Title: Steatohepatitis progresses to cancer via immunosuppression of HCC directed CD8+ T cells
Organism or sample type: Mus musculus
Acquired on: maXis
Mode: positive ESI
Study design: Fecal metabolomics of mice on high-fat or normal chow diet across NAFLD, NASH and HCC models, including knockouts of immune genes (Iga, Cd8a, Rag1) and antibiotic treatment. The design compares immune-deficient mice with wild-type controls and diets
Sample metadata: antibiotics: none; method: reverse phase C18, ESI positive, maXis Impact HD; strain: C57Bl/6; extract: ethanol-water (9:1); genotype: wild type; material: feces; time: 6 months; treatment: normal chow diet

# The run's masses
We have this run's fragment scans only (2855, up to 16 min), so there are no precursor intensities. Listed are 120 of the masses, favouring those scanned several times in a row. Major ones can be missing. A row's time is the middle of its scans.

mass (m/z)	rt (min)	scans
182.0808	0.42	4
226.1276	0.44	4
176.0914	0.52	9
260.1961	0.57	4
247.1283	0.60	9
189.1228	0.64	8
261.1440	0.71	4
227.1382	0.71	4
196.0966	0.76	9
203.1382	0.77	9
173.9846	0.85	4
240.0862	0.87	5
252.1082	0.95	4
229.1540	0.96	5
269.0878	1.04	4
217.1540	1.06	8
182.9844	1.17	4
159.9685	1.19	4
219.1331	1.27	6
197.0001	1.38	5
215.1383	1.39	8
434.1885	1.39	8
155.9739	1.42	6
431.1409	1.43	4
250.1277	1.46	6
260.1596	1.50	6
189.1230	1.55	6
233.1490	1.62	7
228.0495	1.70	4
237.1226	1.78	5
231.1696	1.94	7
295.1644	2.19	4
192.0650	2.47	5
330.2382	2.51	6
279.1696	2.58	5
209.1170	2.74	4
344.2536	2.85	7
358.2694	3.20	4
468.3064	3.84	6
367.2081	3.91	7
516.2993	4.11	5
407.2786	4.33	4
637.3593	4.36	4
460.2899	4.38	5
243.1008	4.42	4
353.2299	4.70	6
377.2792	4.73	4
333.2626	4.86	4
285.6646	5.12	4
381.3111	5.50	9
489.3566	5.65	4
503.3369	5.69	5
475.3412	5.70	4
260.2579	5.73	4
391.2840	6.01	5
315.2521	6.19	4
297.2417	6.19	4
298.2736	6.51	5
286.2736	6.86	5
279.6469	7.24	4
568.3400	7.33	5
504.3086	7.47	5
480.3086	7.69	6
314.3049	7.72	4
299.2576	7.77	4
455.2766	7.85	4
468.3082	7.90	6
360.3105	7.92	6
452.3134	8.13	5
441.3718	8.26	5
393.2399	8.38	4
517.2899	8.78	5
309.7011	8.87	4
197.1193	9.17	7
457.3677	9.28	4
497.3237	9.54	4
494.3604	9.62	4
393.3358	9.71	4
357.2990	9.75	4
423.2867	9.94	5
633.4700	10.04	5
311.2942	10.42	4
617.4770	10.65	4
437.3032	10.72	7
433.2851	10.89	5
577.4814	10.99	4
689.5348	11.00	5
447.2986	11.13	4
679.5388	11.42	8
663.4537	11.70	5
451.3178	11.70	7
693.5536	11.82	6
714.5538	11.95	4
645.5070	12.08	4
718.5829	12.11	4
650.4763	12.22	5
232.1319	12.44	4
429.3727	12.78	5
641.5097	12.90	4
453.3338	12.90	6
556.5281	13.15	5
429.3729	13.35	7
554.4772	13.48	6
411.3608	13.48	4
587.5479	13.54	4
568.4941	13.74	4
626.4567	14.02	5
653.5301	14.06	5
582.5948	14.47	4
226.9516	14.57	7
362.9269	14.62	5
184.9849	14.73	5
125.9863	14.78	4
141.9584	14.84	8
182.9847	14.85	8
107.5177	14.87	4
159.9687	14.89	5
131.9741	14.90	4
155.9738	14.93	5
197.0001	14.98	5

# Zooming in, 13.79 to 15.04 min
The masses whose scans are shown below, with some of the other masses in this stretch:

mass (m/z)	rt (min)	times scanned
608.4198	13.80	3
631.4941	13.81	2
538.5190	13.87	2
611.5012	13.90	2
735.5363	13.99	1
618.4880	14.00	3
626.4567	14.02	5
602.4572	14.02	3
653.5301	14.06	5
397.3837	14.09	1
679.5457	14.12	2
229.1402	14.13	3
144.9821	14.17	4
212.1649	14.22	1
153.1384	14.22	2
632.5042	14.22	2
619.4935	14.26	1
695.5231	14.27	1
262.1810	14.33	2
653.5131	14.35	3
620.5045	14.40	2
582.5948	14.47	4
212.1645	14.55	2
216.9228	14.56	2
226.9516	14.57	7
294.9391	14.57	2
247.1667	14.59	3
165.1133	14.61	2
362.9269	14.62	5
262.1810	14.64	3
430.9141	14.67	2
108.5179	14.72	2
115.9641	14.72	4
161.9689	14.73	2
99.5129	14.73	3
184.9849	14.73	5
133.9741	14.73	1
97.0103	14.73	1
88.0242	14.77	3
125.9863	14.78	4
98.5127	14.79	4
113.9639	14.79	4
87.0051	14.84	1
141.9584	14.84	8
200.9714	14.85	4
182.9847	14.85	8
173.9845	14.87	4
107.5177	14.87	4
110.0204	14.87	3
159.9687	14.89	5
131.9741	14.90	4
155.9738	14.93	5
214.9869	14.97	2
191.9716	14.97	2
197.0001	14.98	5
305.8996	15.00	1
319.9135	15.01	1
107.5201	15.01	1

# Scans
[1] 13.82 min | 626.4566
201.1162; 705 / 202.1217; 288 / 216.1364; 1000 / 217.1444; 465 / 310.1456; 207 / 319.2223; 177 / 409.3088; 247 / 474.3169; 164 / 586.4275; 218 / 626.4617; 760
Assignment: Not annotated.

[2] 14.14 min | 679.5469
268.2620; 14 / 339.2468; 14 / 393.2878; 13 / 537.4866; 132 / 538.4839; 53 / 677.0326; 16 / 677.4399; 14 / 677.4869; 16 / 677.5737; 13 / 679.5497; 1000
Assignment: No annotation.

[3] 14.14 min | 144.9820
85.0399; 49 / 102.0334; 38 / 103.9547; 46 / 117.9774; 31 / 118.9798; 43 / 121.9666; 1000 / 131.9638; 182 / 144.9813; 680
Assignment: Reads as inorganic or metal-containing ion.

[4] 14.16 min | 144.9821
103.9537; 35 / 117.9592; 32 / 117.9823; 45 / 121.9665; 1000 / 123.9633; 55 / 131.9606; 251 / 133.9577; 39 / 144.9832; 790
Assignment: Reads as inorganic or metal-containing ion.

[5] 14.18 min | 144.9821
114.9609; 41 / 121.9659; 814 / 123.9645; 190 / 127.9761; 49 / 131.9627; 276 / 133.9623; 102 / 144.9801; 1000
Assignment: Reads as inorganic or metal-containing ion.

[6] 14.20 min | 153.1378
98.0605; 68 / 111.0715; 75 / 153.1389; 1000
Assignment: Tentative composition C9H17N2+. This scan alone may not settle the call.

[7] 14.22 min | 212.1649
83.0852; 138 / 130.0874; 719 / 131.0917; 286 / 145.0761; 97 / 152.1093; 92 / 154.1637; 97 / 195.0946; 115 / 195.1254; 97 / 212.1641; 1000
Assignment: Ion formula C12H22NO2+; adduct and structure open. This scan alone may not settle the call.

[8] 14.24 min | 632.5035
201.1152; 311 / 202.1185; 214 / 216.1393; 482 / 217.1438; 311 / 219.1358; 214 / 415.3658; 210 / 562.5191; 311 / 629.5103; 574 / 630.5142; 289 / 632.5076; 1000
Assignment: Unknown.

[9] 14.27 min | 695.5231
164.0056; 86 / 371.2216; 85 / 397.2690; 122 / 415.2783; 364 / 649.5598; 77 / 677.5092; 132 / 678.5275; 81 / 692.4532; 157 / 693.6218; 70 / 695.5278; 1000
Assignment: Unknown.

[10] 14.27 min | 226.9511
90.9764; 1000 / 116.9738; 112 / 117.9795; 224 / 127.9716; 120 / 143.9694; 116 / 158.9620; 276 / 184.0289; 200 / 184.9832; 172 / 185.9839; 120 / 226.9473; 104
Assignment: Reads as salt cluster ion. This scan alone may not settle the call.

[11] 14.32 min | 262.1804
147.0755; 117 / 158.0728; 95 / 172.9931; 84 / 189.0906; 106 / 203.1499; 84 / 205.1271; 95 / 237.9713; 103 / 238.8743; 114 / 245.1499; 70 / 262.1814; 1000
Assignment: Tentative composition C16H24NO2+. This scan alone may not settle the call.

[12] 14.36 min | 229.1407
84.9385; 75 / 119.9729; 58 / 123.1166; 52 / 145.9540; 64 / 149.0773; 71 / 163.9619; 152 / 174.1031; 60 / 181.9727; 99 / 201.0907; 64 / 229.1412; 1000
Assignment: Not annotated.

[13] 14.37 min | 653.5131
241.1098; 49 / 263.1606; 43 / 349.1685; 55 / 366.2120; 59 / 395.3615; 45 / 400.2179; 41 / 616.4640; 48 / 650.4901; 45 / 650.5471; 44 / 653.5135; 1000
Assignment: Tentative composition C40H70NaO5+. This ion alone may not settle the call.

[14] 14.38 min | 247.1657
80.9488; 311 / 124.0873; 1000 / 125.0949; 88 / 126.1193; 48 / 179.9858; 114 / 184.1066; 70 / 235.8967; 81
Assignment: Tentative composition C12H19N6+. This scan alone may not settle the call.
Peak assignments: 124.0873: C6H10N3+

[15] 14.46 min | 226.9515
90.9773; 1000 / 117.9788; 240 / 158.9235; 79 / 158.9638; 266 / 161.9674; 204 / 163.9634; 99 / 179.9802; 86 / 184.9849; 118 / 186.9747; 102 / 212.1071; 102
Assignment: Reads as salt cluster ion.

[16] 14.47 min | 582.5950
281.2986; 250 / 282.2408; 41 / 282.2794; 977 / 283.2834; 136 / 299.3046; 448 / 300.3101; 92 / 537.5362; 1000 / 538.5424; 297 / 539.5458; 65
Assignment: Tentatively N-[2-(hexadecanoylamino)ethyl]octadecanamide, CCCCCCCCCCCCCCCCCC(=O)NCCNC(=O)CCCCCCCCCCCCCCC or a related isomer (C36H72N2O2, [M+NH4]+).
Peak assignments: 282.2408: C17H32NO2+ | 282.2794: C18H36NO+ | 299.3046: C18H39N2O+ | 537.5362: C34H69N2O2+

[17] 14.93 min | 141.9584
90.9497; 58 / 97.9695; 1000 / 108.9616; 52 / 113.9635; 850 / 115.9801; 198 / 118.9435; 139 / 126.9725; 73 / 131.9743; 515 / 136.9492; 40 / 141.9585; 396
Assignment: Reads as inorganic or metal-containing ion.

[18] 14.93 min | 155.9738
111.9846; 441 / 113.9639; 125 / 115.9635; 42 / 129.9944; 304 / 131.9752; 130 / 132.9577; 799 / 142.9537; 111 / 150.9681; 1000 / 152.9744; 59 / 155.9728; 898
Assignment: Reads as inorganic or metal-containing ion.

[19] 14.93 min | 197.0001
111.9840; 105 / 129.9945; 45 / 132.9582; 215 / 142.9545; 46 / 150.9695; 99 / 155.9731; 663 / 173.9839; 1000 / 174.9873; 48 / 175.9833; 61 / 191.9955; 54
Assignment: Reads as inorganic or metal-containing ion.

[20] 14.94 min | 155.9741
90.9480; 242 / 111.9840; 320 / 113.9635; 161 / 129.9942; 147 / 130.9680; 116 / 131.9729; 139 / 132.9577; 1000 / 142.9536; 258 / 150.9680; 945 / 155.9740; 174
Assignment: Reads as inorganic or metal-containing ion.

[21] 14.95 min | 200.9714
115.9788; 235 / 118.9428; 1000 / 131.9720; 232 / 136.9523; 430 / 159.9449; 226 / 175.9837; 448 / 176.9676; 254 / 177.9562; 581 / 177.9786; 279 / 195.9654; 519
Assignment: Reads as inorganic or metal-containing ion.

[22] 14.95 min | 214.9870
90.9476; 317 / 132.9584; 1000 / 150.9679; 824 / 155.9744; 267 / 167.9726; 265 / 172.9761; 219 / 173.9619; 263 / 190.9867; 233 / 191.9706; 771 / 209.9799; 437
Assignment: Reads as inorganic or metal-containing ion.

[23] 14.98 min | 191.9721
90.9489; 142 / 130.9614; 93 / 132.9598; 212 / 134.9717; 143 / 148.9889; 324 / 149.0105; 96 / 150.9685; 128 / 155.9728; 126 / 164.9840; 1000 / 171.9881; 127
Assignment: Reads as inorganic or metal-containing ion.

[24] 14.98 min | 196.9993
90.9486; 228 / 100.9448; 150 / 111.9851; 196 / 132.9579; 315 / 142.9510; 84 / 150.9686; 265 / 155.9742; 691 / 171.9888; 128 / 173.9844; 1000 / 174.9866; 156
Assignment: Reads as inorganic or metal-containing ion.

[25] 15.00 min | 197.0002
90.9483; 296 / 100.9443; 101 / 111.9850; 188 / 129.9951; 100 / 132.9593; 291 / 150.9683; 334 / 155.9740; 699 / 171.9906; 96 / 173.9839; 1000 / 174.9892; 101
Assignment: Reads as inorganic or metal-containing ion.

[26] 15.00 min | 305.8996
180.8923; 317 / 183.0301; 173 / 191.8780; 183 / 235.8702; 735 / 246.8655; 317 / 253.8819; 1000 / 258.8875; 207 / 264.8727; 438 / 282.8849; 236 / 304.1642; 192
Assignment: Reads as inorganic or metal-containing ion.

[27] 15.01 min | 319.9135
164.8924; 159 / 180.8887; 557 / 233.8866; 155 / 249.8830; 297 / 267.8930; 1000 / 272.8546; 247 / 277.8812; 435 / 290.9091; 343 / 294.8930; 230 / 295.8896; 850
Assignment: Reads as inorganic or metal-containing ion.

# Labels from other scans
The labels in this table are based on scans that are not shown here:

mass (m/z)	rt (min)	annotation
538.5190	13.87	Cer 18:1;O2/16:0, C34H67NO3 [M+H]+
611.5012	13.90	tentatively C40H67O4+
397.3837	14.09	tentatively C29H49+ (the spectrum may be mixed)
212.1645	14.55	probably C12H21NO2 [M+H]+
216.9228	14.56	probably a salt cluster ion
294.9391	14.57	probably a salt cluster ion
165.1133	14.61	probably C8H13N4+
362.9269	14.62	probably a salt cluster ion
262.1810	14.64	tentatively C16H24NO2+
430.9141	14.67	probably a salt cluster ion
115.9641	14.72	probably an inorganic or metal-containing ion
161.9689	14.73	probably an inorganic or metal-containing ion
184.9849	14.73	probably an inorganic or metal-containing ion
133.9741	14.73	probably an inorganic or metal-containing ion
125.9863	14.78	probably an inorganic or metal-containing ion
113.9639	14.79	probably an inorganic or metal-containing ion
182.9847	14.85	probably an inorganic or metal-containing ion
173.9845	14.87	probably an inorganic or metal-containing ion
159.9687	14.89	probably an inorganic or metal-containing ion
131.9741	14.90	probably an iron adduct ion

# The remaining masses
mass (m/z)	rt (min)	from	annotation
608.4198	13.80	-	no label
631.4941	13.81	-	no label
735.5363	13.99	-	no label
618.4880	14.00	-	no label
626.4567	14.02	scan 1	no label
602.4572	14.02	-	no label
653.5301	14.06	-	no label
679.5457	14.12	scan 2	no label
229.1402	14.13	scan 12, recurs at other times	no label (perhaps background, or a peak's tail)
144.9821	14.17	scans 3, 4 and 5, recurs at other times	probably an inorganic or metal-containing ion (perhaps background, or a peak's tail)
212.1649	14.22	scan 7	probably C12H22NO2+
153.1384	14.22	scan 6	tentatively C9H17N2+
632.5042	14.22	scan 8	no label
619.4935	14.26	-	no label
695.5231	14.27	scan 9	no label
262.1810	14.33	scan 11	tentatively C16H24NO2+
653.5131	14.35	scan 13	tentatively C40H70NaO5+
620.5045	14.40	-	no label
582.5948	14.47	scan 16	tentatively N-[2-(hexadecanoylamino)ethyl]octadecanamide or an isomer, C36H72N2O2 [M+NH4]+, usually a lab contaminant
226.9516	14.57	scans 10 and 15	probably a salt cluster ion
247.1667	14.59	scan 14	tentatively C12H19N6+
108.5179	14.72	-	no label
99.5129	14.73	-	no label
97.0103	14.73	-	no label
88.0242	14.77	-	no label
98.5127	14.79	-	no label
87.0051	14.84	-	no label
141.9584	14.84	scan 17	probably an inorganic or metal-containing ion
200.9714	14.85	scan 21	probably an inorganic or metal-containing ion
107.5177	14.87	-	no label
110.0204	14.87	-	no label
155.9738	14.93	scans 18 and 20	probably an inorganic or metal-containing ion
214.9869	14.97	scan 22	probably an inorganic or metal-containing ion
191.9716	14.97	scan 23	probably an inorganic or metal-containing ion
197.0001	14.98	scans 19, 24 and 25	probably an inorganic or metal-containing ion
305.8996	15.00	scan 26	probably an inorganic or metal-containing ion
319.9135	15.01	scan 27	probably an inorganic or metal-containing ion
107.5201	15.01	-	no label